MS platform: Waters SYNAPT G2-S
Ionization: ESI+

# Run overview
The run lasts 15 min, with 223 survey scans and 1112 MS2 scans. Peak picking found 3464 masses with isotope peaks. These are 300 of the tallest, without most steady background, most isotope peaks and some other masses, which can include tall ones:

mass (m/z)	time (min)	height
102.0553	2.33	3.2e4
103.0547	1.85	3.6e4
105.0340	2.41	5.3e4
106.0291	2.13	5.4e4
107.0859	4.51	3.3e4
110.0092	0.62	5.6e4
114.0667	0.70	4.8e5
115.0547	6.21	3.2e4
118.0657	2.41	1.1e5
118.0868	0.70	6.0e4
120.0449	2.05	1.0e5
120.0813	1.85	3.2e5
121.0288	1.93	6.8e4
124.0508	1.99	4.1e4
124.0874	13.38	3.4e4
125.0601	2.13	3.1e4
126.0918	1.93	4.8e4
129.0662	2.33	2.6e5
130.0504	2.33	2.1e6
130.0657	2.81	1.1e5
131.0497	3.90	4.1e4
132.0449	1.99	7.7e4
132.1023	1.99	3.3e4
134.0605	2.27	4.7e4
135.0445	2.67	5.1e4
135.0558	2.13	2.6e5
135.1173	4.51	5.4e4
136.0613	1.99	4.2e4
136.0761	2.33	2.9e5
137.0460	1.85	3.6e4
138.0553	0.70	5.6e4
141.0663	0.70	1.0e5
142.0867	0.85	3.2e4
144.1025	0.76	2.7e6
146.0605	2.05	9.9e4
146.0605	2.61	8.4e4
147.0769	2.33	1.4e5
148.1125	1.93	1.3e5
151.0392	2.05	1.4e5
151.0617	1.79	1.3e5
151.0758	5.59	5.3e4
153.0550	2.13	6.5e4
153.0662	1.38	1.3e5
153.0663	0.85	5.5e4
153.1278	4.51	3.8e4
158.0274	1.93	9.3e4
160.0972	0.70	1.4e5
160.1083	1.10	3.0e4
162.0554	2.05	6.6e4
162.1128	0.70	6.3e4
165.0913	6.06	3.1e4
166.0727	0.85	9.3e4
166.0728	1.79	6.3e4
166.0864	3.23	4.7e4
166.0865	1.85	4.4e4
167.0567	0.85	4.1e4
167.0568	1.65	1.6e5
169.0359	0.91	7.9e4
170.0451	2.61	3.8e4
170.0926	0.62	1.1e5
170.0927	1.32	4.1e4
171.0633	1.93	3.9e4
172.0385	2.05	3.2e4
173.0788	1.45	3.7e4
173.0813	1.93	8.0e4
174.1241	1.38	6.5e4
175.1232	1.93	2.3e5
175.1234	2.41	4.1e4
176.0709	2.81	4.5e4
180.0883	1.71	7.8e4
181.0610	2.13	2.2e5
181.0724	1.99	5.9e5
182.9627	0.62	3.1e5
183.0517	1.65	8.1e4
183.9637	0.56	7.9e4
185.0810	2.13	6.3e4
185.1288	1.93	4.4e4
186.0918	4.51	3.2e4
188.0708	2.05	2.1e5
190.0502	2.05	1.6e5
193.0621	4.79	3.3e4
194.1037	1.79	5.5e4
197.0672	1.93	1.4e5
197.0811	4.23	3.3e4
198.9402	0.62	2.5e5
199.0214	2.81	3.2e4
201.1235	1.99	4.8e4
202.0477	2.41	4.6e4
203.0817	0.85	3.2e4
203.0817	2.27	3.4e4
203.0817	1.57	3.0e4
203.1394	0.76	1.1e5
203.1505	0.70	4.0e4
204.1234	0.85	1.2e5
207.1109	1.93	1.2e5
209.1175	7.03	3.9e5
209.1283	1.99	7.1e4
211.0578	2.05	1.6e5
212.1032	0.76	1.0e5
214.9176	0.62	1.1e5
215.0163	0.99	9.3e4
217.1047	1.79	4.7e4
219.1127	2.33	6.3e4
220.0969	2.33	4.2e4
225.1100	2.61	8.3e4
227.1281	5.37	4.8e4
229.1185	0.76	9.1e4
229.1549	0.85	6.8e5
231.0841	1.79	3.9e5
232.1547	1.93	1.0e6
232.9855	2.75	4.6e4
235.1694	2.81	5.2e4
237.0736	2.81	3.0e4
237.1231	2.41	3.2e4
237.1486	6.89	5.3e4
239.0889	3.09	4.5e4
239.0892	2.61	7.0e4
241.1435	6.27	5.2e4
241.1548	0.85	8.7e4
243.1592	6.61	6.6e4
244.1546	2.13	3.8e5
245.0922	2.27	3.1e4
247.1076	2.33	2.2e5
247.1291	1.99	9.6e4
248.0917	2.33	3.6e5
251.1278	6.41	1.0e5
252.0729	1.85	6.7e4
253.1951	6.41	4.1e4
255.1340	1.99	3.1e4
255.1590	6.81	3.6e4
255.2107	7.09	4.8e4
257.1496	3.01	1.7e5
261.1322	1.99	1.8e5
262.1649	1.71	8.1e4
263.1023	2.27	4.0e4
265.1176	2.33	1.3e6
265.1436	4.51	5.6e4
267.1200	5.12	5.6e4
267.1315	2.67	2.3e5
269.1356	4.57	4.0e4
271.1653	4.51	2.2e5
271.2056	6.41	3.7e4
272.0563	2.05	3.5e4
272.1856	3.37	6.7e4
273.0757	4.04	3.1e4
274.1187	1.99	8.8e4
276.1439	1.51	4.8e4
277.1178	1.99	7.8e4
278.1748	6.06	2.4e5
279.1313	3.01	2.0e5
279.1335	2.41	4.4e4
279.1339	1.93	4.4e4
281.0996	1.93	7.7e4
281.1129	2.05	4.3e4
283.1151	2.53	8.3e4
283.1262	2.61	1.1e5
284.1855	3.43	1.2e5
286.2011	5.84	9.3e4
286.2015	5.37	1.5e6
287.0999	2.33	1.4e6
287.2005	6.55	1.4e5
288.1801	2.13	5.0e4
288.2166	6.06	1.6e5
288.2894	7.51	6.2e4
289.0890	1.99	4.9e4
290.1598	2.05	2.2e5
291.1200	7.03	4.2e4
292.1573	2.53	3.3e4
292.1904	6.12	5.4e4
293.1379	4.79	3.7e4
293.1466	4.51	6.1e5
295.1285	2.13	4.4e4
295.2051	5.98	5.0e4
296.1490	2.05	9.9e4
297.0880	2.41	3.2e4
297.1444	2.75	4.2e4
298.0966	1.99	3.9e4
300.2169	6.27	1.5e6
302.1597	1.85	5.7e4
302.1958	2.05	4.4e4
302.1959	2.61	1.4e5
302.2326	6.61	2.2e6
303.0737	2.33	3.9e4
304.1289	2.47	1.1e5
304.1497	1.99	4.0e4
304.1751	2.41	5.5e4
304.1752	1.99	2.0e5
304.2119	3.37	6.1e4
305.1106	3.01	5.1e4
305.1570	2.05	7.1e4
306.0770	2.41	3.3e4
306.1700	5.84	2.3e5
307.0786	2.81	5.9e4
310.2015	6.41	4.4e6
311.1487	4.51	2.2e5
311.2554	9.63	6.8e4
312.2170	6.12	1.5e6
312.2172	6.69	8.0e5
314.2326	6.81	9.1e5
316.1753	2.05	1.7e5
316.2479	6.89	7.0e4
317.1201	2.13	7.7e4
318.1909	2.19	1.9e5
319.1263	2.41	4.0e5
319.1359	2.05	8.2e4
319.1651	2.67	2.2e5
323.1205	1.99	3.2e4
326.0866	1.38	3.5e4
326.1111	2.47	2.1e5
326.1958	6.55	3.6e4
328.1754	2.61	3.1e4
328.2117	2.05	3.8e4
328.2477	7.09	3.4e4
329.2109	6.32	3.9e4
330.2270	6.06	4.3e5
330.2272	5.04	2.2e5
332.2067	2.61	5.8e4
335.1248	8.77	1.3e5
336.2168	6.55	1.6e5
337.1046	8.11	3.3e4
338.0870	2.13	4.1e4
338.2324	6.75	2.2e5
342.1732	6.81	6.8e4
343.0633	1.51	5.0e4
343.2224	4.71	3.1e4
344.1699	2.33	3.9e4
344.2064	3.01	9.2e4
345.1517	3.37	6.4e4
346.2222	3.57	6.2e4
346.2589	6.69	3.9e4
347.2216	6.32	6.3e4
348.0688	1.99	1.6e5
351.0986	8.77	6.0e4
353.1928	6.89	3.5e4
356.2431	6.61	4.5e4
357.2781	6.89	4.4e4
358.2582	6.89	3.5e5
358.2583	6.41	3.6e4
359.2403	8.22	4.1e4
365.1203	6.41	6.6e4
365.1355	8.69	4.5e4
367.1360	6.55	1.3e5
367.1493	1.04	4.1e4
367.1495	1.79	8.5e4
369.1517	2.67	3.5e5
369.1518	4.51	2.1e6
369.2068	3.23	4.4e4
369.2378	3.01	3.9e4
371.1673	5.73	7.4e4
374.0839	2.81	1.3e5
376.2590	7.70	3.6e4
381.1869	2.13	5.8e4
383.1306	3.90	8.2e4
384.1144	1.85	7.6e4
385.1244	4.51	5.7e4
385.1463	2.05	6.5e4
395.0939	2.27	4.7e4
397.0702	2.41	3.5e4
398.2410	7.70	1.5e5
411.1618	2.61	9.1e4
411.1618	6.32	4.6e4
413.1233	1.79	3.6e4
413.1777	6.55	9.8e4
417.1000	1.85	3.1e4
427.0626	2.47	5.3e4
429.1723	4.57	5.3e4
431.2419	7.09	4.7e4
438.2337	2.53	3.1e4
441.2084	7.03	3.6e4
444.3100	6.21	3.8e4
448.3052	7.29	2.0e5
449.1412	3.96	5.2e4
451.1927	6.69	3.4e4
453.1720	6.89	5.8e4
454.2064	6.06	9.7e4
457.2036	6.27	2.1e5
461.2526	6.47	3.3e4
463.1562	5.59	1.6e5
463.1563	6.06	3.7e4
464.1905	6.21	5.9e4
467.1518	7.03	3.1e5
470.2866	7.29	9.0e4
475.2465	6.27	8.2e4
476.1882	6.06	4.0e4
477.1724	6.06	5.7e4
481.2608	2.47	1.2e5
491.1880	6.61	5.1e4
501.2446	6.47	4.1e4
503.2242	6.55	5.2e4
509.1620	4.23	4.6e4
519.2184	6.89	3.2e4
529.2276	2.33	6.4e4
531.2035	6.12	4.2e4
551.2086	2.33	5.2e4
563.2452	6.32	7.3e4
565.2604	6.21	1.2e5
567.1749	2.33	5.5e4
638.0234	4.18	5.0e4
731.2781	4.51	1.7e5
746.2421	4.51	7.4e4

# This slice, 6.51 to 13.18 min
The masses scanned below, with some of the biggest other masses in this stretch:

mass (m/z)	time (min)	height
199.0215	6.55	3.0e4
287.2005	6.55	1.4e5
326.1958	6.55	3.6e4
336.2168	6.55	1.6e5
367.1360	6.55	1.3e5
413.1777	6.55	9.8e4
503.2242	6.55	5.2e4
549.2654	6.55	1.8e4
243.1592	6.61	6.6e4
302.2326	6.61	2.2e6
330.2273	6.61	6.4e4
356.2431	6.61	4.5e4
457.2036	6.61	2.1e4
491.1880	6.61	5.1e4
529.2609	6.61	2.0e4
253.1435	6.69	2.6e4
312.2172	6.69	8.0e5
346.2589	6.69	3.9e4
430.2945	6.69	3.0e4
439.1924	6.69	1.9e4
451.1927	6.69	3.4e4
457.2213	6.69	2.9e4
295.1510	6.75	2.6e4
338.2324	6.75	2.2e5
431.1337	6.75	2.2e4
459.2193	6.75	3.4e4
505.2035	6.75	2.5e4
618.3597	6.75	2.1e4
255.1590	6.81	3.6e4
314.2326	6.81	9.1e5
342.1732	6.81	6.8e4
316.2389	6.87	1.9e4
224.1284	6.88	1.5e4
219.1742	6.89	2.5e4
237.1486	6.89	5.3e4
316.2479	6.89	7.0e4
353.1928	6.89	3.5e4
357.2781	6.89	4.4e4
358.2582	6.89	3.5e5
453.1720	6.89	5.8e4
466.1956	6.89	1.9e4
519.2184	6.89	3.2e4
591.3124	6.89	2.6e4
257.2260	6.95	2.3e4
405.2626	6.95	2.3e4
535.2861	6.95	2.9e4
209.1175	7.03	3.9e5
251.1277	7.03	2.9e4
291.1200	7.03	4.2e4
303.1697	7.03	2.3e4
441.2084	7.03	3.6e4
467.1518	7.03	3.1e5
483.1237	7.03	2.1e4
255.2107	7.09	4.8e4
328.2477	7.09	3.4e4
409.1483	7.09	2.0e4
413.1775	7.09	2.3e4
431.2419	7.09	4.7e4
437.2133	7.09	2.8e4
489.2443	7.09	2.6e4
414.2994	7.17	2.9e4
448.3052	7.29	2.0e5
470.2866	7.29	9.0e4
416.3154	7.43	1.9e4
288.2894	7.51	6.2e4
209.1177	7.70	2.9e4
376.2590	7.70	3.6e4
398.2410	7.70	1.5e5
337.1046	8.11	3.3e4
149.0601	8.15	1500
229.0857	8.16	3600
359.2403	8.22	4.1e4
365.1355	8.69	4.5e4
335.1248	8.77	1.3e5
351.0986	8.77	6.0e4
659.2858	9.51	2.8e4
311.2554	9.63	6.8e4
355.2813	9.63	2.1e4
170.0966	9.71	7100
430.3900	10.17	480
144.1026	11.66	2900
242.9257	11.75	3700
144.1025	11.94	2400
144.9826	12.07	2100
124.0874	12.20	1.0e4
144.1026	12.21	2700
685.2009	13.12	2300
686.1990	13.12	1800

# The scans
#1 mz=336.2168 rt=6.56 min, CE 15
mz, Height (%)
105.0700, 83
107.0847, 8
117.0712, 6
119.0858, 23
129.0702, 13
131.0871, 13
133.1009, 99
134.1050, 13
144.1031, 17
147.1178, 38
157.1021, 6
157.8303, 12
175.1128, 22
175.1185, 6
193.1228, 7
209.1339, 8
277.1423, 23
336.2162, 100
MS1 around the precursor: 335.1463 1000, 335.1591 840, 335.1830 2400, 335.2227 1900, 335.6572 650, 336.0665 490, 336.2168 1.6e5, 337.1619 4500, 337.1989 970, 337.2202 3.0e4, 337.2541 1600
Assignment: Ion formula probably C19H30NO4+.
Annotated peaks: 105.0700 C8H9+; 107.0847 C8H11+; 117.0712 C9H9+; 119.0858 C9H11+; 129.0702 C10H9+; 133.1009 C10H13+; 144.1031 C7H14NO2+; 147.1178 C11H15+; 157.1021 C12H13+; 175.1128 C12H15O+; 193.1228 C12H17O2+; 209.1339 C16H17+; 277.1423 C16H21O4+ loss of C3H9N; 336.2162 C19H30NO4+ (precursor)

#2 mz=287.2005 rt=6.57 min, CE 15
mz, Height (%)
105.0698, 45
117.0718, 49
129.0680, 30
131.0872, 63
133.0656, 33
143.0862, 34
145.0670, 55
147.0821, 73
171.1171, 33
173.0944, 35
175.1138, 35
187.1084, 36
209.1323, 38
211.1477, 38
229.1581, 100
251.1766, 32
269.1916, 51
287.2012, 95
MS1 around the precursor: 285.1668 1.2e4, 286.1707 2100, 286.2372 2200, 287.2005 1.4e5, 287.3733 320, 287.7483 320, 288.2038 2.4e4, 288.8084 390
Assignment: Ion formula C19H27O2+; adduct and structure open.

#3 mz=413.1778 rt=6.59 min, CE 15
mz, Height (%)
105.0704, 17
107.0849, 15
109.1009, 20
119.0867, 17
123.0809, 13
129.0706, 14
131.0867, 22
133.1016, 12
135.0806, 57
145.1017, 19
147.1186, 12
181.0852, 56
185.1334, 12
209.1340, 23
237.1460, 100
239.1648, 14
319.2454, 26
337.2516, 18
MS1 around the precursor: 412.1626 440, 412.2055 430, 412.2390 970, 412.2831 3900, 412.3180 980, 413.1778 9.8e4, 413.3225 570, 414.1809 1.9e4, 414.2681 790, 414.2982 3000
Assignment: Precursor loses C6H8O6 to 237.1460. Fragments with one fitting formula: 145.1017 C11H13+, 133.1016 C10H13+, 131.0867 C10H11+, 129.0706 C10H9+, 119.0867 C9H11+, 105.0704 C8H9+. Formula candidates: C18H30NaO9+, score 0.09. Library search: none.

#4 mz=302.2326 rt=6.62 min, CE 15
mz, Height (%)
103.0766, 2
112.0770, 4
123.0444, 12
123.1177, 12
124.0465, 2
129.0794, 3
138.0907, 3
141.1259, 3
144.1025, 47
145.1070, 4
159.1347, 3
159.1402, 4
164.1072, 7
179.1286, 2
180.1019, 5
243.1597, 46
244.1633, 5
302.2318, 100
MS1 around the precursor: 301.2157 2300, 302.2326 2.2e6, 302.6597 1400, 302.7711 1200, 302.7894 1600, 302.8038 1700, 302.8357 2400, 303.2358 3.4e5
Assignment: Probably CAR 9:0, C16H31NO4, as [M+H]+.
Annotated peaks: 103.0766 C5H11O2+; 112.0770 C6H10NO+; 123.0444 C7H7O2+; 123.1177 C9H15+; 138.0907 C8H12NO+; 144.1025 C7H14NO2+; 164.1072 C10H14NO+; 179.1286 C8H19O4+; 243.1597 C13H23O4+ loss of C3H9N; 302.2318 C16H32NO4+ (precursor)

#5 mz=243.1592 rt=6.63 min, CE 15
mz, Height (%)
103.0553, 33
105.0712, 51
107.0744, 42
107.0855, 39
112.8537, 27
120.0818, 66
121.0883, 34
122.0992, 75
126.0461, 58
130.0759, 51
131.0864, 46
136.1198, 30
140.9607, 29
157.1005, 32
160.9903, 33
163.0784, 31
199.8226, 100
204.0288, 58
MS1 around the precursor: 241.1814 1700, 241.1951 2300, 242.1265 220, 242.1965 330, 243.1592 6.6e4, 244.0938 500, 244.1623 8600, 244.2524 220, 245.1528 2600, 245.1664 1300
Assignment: Elutes with scan 4, whose fragments include this mass, so it may be a piece broken off in the ion source. Going by this scan only: Fragments with one fitting formula: 120.0818 C8H10N+, 107.0855 C8H11+. Formula: undetermined. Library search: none.

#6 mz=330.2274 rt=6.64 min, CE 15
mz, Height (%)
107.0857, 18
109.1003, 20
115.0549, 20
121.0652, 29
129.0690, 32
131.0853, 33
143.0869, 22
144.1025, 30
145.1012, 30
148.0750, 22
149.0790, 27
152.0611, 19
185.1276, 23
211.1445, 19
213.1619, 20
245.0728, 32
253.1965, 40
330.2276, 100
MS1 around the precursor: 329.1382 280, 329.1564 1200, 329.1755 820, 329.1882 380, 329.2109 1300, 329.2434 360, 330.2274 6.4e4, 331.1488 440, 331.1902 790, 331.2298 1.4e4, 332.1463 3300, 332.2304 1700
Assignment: Ion formula probably C17H32NO5+. This ion alone may not settle the call.

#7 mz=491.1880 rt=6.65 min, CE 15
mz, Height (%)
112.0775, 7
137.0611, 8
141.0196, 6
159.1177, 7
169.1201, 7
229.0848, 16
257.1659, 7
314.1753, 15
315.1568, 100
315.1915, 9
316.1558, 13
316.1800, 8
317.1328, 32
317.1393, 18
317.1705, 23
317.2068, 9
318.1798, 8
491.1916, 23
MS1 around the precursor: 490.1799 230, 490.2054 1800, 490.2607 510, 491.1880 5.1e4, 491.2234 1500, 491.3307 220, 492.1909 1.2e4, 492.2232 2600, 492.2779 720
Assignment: Ion formula probably C23H32NaO10+. This scan alone may not settle the call.
Annotated peaks: 137.0611 C8H9O2+; 141.0196 C6H5O4+; 159.1177 C12H15+; 169.1201 C8H18NaO2+; 315.1568 C17H24NaO4+; 315.1915 C18H28NaO3+; 317.1393 C18H21O5+; 317.1705 C17H26NaO4+; 491.1916 C23H32NaO10+ (precursor)

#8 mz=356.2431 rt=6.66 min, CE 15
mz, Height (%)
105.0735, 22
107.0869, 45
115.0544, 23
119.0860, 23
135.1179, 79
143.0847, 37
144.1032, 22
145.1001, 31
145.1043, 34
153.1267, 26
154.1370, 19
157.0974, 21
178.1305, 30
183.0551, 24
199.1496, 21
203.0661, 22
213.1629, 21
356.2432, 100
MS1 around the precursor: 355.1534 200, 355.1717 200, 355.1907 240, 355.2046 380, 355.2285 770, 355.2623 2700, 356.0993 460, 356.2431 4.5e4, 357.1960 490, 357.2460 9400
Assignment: Ion formula probably C19H34NO5+. This scan alone may not settle the call.
Annotated peaks: 107.0869 C8H11+; 115.0544 C9H7+; 119.0860 C9H11+; 135.1179 C10H15+; 143.0847 C11H11+; 144.1032 C7H14NO2+; 145.1001 C11H13+; 153.1267 C10H17O+; 213.1629 C16H21+; 356.2432 C19H34NO5+ (precursor)

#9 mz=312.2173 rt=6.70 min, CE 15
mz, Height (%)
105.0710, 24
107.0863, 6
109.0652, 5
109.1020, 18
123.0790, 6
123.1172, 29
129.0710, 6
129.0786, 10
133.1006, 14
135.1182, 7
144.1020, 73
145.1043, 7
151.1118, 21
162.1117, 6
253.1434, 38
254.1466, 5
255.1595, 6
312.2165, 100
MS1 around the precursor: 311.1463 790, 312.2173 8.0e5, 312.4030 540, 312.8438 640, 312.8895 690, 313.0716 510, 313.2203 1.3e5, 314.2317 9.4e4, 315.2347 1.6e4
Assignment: Ion formula C17H30NO4+; adduct and structure open. Class: Fatty Acyls.
Annotated peaks: 105.0710 C8H9+; 107.0863 C8H11+; 109.0652 C7H9O+; 109.1020 C8H13+; 123.1172 C9H15+; 129.0710 C10H9+; 133.1006 C10H13+; 135.1182 C10H15+; 144.1020 C7H14NO2+; 151.1118 C10H15O+; 162.1117 C7H16NO3+; 253.1434 C14H21O4+ loss of C3H9N; 255.1595 C14H23O4+ loss of C3H7N; 312.2165 C17H30NO4+ (precursor)

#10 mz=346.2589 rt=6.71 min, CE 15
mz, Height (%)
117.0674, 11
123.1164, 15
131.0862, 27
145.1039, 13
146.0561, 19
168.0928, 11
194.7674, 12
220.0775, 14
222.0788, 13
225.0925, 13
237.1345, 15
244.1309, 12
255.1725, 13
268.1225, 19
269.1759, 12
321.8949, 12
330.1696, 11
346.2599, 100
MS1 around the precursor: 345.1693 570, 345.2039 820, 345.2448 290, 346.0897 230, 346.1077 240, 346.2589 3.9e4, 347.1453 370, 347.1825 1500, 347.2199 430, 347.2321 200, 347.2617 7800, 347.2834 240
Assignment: Ion formula probably C18H36NO5+. This ion alone may not settle the call.

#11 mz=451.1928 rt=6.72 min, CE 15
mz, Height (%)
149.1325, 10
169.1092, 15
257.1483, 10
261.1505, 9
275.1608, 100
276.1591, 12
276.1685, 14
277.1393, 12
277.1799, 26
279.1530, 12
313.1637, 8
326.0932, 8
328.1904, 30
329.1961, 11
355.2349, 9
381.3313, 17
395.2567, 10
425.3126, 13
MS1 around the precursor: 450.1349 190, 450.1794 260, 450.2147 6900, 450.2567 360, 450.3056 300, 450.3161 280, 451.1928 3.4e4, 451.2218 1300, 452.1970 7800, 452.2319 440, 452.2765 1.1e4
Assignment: Ion formula probably C21H32NaO9+. The call may need more than this one scan.
Annotated peaks: 149.1325 C11H17+; 261.1505 C16H21O3+; 275.1608 C15H24NaO3+; 277.1393 C14H22NaO4+

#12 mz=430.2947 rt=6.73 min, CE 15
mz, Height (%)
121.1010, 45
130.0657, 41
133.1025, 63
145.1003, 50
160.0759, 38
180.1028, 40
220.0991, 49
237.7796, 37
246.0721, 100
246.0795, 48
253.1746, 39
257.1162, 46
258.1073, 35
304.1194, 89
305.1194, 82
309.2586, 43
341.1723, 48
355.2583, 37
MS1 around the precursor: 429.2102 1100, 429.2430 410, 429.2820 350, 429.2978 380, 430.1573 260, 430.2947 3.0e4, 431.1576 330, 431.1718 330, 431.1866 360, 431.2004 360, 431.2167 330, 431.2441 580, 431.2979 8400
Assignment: Ion formula probably C26H40NO4+. This ion alone may not settle the call. Much of the strong signal is not assigned to this ion.

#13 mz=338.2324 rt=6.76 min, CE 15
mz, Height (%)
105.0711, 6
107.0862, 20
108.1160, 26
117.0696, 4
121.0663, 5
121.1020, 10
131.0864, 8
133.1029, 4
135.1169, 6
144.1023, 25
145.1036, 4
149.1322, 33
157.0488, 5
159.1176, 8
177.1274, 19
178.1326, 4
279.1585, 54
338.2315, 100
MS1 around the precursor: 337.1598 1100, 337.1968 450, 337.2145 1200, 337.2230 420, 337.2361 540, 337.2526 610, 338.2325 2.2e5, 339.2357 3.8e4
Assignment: Probably CAR 12:3, C19H31NO4, as [M+H]+.
Annotated peaks: 105.0711 C8H9+; 107.0862 C8H11+; 117.0696 C9H9+; 121.0663 C8H9O+; 121.1020 C9H13+; 131.0864 C10H11+; 135.1169 C10H15+; 144.1023 C7H14NO2+; 149.1322 C11H17+; 157.0488 C7H9O4+; 159.1176 C12H15+; 177.1274 C12H17O+; 279.1585 C16H23O4+ loss of C3H9N; 338.2315 C19H32NO4+ (precursor)

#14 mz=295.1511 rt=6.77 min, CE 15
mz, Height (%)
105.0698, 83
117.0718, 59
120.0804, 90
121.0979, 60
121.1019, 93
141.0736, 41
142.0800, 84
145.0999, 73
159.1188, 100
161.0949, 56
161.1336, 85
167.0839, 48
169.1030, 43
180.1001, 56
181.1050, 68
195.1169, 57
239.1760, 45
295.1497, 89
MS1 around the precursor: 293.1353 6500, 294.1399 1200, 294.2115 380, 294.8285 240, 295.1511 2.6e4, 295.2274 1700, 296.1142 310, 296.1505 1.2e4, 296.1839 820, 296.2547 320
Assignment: Fragments with one fitting formula: 161.1336 C12H17+, 121.1019 C9H13+, 105.0698 C8H9+. Formula: undetermined. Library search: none.

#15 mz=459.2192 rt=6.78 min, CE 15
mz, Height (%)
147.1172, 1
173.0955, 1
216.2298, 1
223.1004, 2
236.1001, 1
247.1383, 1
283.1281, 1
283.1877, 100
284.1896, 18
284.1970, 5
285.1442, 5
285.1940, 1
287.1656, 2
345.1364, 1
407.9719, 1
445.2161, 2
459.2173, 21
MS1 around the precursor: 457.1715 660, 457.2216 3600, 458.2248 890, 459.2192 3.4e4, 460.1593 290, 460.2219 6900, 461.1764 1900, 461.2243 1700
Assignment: Likely formula C20H36O10 ([M+Na]+, ion C20H36NaO10+). Class: Fatty Acyls.
Annotated peaks: 283.1877 C14H28NaO4+; 459.2173 C20H36NaO10+ (precursor)

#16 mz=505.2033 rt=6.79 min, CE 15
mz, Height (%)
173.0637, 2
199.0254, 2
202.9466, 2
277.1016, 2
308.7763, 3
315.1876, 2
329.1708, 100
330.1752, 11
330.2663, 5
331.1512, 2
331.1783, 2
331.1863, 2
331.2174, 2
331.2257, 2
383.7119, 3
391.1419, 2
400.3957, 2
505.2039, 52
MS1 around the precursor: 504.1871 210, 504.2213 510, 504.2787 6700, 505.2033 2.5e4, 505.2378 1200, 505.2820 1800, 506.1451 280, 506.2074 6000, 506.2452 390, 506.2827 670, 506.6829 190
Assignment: Likely formula C24H34O10 ([M+Na]+, ion C24H34NaO10+). This scan alone may not settle the call.
Annotated peaks: 329.1708 C18H26NaO4+; 505.2039 C24H34NaO10+ (precursor)

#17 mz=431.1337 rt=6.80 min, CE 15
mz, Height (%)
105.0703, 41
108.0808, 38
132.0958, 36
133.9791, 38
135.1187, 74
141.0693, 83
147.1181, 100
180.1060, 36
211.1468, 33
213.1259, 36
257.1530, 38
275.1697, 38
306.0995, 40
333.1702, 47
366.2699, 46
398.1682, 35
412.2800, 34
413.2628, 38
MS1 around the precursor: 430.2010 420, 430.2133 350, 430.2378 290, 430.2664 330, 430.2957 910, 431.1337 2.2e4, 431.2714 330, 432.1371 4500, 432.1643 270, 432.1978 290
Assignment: Fragments with one fitting formula: 147.1181 C11H15+, 108.0808 C7H10N+, 105.0703 C8H9+. Formula candidates: C21H23F3KN2O2+, score 0.31. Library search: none.

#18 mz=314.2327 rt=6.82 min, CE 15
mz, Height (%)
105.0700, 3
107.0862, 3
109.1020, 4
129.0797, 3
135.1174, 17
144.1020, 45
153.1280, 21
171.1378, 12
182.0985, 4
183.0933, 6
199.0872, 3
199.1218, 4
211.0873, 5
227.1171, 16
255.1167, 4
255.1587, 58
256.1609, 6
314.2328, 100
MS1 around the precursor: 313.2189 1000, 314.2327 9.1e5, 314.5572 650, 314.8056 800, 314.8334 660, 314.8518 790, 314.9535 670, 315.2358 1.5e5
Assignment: Ion formula C17H32NO4+; adduct and structure open.
Annotated peaks: 105.0700 C8H9+; 107.0862 C8H11+; 109.1020 C8H13+; 135.1174 C10H15+; 144.1020 C7H14NO2+; 153.1280 C10H17O+; 171.1378 C10H19O2+; 255.1587 C14H23O4+ loss of C3H9N; 314.2328 C17H32NO4+ (precursor)

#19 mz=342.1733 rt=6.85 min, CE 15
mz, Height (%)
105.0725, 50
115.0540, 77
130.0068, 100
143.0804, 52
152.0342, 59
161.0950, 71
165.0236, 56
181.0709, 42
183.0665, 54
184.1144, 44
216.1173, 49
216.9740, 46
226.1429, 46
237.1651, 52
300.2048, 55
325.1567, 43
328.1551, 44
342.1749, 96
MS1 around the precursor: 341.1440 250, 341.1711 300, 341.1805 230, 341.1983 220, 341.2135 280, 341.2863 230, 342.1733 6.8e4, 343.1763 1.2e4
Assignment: Likely formula C17H27NO4S ([M+H]+, ion C17H28NO4S+). This scan alone may not settle the call.
Annotated peaks: 105.0725 C5H13S+; 115.0540 C9H7+; 152.0342 C7H6NO3+; 161.0950 C11H13O+; 183.0665 C9H11O4+; 184.1144 C10H18NS+; 226.1429 C12H20NO3+; 342.1749 C17H28NO4S+ (precursor)
Possible structures for C17H27NO4S [M+H]+ (probability): CCCCCc1ccc(C(=O)OC(CC(=O)[O-])C[N+](C)(C)C)s1 (in silico) (0.16); other (0.84)

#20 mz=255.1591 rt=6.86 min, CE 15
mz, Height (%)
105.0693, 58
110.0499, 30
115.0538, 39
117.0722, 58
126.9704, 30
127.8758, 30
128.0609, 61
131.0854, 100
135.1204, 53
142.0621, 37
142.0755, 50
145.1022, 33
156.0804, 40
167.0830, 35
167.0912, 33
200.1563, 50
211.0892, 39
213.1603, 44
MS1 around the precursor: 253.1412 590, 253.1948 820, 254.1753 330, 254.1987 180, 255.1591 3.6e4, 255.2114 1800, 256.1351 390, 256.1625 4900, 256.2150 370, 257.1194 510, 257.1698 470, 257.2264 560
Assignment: Elutes with scan 18, whose fragments include this mass, so it may be a piece broken off in the ion source. Going by this scan only: Ion formula probably C14H23O4+. Possibly formed in the source. Much of the strong signal is not assigned to this ion.

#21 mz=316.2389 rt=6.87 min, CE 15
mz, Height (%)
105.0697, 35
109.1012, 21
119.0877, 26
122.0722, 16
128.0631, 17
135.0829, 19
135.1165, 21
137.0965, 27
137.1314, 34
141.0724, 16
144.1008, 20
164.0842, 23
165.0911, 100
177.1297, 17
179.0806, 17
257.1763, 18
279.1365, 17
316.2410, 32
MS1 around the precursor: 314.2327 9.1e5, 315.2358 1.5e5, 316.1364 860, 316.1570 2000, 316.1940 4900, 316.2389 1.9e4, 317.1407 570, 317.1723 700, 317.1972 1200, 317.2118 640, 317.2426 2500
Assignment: Fragments with one fitting formula: 109.1012 C8H13+, 105.0697 C8H9+. Formula candidates: C19H30N3O+, score 0.23. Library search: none.

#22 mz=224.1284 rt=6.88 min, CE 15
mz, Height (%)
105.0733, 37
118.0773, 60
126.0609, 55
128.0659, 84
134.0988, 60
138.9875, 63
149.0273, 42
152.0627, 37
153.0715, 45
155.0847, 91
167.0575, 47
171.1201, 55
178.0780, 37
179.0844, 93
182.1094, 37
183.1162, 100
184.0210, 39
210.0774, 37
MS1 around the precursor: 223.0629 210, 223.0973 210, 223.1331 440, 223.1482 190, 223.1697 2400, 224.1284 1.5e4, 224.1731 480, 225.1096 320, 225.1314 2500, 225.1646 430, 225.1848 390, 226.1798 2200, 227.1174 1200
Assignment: Ion formula probably C12H18NO3+. Much of the strong signal is not assigned to this ion.

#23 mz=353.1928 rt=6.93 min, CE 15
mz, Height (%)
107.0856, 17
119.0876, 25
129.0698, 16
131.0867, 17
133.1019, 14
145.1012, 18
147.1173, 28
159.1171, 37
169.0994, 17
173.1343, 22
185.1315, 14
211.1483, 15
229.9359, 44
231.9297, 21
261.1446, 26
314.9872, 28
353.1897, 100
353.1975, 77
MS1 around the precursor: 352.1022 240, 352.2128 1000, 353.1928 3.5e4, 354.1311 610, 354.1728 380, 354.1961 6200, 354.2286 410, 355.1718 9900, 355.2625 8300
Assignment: Fragments with one fitting formula: 159.1171 C12H15+, 147.1173 C11H15+, 145.1012 C11H13+, 133.1019 C10H13+, 131.0867 C10H11+, 129.0698 C10H9+, 107.0856 C8H11+. Formula: undetermined. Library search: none.

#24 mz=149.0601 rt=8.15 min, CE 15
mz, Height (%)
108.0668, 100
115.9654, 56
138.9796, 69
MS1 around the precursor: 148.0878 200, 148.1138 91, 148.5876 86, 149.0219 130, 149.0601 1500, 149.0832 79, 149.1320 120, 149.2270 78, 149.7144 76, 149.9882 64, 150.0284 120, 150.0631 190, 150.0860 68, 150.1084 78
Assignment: Ion formula probably C9H9O2+. This ion alone may not settle the call. Much of the strong signal is not assigned to this ion. The spectrum may be mixed.

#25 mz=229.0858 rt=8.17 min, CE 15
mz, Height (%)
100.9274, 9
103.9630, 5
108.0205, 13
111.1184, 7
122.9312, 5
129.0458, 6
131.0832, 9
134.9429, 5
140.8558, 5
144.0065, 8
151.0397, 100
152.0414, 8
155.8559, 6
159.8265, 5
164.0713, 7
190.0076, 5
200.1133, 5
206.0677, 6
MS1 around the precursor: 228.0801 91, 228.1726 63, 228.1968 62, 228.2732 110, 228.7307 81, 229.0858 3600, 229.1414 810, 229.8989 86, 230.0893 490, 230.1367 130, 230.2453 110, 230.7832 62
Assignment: Ion formula C14H13O3+; adduct and structure open.
Annotated peaks: 151.0397 C8H7O3+ loss of C6H6
Possible structures for C14H12O3 [M+H]+ (probability): oxybenzone, COc1ccc(C(=O)c2ccccc2)c(O)c1 (0.32); other (0.68)

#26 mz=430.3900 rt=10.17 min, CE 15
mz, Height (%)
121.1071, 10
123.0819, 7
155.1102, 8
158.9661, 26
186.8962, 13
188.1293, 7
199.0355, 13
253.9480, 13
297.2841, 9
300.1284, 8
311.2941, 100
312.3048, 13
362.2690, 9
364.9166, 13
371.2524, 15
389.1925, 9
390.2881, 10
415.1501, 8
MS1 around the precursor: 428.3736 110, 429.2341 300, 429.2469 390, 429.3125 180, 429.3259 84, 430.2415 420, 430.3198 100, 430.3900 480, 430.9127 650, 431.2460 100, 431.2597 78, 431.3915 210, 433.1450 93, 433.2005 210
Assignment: Fragments with one fitting formula: 123.0819 C8H11O+. Formula candidates: C25H52NO4+, score 0.09. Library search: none. The spectrum may be mixed.

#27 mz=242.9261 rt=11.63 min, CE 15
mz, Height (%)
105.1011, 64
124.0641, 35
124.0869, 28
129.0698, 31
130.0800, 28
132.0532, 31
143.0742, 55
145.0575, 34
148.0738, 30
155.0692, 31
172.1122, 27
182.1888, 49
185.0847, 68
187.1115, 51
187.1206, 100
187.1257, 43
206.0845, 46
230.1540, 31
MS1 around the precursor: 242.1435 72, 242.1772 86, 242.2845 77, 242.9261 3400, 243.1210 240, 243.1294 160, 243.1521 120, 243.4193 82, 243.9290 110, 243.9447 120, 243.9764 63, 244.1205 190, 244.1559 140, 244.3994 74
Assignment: Formula: undetermined. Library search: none.

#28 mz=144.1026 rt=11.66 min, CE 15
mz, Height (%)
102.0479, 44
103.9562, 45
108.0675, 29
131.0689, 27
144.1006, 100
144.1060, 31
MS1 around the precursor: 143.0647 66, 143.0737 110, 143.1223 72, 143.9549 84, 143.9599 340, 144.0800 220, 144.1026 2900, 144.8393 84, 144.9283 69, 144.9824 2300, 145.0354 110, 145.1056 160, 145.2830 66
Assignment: Ion formula probably C7H14NO2+. This scan alone may not settle the call. Much of the strong signal is not assigned to this ion.

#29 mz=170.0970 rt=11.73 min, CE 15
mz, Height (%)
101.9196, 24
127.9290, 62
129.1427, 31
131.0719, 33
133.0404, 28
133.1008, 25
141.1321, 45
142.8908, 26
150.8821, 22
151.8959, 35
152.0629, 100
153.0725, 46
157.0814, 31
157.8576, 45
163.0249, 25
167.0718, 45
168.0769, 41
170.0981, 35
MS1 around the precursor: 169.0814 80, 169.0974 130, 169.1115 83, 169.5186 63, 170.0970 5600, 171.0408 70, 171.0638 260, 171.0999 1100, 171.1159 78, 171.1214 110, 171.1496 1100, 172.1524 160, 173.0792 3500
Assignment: Ion formula C12H12N+; adduct and structure open. This scan alone may not settle the call. Much of the strong signal is not assigned to this ion.

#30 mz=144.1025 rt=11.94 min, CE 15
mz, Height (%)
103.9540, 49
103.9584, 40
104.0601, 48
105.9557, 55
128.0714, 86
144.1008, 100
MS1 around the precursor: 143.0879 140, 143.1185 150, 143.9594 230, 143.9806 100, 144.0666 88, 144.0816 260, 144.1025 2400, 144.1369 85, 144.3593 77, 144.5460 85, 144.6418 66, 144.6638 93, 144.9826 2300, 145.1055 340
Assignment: Ion formula probably C7H14NO2+.

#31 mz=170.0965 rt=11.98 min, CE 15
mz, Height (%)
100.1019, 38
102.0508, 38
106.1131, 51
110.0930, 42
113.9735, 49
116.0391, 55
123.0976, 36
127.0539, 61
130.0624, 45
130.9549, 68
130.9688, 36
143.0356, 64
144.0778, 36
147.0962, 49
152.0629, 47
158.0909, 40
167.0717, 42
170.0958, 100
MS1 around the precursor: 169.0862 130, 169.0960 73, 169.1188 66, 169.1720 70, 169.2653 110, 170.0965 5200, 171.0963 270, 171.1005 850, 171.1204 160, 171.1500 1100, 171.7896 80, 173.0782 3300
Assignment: Ion formula C12H12N+; adduct and structure open. This scan alone may not settle the call. Much of the strong signal is not assigned to this ion.

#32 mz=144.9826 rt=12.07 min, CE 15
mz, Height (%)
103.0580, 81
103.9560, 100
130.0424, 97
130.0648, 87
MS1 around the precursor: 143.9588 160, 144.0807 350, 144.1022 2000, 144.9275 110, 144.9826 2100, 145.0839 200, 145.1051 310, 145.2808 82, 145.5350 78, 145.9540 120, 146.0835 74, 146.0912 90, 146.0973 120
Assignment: Ion formula probably C5H2N2NaS+. This scan alone may not settle the call. Much of the strong signal is not assigned to this ion.

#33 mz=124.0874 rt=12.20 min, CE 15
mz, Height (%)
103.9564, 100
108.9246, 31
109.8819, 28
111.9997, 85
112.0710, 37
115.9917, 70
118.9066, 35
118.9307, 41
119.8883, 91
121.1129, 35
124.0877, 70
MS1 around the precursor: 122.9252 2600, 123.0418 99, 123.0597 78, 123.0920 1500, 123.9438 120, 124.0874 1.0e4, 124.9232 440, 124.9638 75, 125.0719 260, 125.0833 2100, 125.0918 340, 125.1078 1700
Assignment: Ion formula probably C6H10N3+. This scan alone may not settle the call. Much of the strong signal is not assigned to this ion.

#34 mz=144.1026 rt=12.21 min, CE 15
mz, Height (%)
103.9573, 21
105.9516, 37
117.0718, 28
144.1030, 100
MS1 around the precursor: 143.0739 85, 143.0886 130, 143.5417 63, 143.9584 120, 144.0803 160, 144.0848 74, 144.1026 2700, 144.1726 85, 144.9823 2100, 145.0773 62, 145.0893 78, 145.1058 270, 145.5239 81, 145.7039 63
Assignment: Ion formula C7H14NO2+; adduct and structure open. This scan alone may not settle the call.

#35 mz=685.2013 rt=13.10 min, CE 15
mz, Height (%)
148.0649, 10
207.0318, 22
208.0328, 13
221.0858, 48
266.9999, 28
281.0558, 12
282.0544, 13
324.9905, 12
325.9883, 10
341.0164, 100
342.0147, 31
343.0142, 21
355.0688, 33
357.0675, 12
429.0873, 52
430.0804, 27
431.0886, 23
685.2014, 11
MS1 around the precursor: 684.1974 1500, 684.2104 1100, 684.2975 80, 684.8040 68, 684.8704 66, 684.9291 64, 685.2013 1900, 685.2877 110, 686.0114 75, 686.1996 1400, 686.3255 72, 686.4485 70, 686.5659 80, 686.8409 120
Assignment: Reads as siloxane background ion.

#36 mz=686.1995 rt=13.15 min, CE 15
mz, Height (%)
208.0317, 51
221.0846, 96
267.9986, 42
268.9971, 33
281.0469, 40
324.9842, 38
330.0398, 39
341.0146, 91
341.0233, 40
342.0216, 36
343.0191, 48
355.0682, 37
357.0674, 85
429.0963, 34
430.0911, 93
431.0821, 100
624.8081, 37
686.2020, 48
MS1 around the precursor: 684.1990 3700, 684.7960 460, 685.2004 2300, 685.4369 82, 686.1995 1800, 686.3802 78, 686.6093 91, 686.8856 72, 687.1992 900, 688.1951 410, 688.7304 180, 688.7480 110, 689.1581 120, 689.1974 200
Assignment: Formula candidates: C33H37NO13P+, score 0.25. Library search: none.

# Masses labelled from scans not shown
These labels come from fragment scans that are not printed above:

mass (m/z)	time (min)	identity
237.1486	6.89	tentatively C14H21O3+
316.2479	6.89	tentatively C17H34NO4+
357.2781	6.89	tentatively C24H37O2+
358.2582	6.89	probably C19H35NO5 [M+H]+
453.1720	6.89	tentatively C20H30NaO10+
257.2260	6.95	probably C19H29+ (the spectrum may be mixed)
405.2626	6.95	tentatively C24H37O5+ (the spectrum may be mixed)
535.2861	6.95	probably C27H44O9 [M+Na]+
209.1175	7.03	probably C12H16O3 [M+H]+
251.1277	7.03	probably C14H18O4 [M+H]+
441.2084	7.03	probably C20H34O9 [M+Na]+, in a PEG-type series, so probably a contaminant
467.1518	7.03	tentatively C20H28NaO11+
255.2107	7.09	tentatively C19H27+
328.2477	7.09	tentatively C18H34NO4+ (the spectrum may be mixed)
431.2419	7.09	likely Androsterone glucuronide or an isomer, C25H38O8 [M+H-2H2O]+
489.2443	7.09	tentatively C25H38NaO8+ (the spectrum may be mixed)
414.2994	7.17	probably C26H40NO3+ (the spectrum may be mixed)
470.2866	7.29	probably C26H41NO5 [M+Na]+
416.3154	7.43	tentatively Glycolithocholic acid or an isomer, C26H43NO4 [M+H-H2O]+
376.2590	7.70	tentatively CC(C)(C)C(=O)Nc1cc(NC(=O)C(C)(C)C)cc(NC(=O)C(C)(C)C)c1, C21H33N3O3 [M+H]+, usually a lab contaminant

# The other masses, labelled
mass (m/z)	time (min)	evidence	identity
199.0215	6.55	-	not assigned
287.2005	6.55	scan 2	probably C19H27O2+
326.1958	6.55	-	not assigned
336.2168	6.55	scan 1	tentatively C19H30NO4+
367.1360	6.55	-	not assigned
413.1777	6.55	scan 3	not assigned
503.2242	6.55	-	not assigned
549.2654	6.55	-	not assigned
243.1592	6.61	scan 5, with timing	probably an in-source fragment of the molecule that gives 302.2326 (likely CAR 9:0)
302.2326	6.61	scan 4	likely CAR 9:0, C16H31NO4 [M+H]+
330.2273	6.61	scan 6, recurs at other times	tentatively C17H32NO5+ (perhaps background, or a peak's tail)
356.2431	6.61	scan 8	tentatively C19H34NO5+
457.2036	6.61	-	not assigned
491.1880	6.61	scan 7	tentatively C23H32NaO10+
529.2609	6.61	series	likely an ethoxylated polymer, one of a series 44.026 Da apart in neutral mass
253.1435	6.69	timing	probably an in-source fragment of the molecule that gives 312.2172 (C17H30NO4+)
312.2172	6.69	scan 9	C17H30NO4+
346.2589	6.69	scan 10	tentatively C18H36NO5+
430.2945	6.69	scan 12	tentatively C26H40NO4+ (the spectrum may be mixed)
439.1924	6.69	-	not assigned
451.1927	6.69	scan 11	tentatively C21H32NaO9+
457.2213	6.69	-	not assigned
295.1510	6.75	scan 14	not assigned
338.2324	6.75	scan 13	likely CAR 12:3, C19H31NO4 [M+H]+
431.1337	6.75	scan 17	not assigned
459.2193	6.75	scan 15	probably C20H36O10 [M+Na]+
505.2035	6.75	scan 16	probably C24H34O10 [M+Na]+
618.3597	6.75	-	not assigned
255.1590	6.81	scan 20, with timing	C14H23O4+, probably an in-source fragment of the molecule that gives 314.2326 (C17H32NO4+)
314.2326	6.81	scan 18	C17H32NO4+
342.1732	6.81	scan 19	probably C17H27NO4S [M+H]+
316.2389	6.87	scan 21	not assigned
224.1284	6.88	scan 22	tentatively C12H18NO3+ (the spectrum may be mixed)
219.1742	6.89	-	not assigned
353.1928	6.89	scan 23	not assigned
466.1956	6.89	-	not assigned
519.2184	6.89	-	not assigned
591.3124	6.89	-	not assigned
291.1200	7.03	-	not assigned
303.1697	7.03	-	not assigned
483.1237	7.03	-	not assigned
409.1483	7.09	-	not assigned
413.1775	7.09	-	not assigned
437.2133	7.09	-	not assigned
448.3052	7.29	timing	probably [M+H]+ of the molecule that gives 470.2866 (C26H41NO5)
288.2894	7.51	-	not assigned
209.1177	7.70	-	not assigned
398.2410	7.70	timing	probably [M+Na]+ of the molecule that gives 376.2590 (C21H33N3O3), usually a lab contaminant
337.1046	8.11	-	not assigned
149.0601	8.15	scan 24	tentatively C9H9O2+ (the spectrum may be mixed)
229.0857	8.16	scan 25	C14H13O3+
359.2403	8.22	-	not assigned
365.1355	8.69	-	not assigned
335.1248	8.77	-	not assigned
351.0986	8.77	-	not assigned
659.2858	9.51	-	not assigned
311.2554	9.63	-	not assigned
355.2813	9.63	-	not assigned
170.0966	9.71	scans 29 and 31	probably C12H12N+ (the spectrum may be mixed)
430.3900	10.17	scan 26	not assigned
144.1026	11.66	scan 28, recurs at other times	tentatively C7H14NO2+ (the spectrum may be mixed) (perhaps background, or a peak's tail)
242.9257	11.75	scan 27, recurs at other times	not assigned (perhaps background, or a peak's tail)
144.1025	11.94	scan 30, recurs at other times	tentatively C7H14NO2+ (perhaps background, or a peak's tail)
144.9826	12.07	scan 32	tentatively C5H2N2NaS+ (the spectrum may be mixed)
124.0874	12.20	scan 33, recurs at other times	tentatively C6H10N3+ (the spectrum may be mixed) (perhaps background, or a peak's tail)
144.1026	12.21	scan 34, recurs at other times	probably C7H14NO2+ (perhaps background, or a peak's tail)
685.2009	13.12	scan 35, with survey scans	probably an isotope peak of 684.2004
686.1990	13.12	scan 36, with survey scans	probably an isotope peak of 684.2004

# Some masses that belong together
- At 6.61 min, 2 masses probably come from one molecule, likely CAR 9:0 (C16H31NO4): 302.2326 [M+H]+ and 243.1592 fragment.
- At 7.29 min, 2 masses probably come from one molecule, C26H41NO5: 470.2866 [M+Na]+ and 448.3052 [M+H]+.
- At 7.70 min, 2 masses probably come from one molecule, tentatively CC(C)(C)C(=O)Nc1cc(NC(=O)C(C)(C)C)cc(NC(=O)C(C)(C)C)c1 (C21H33N3O3), usually a lab contaminant: 376.2590 [M+H]+ and 398.2410 [M+Na]+.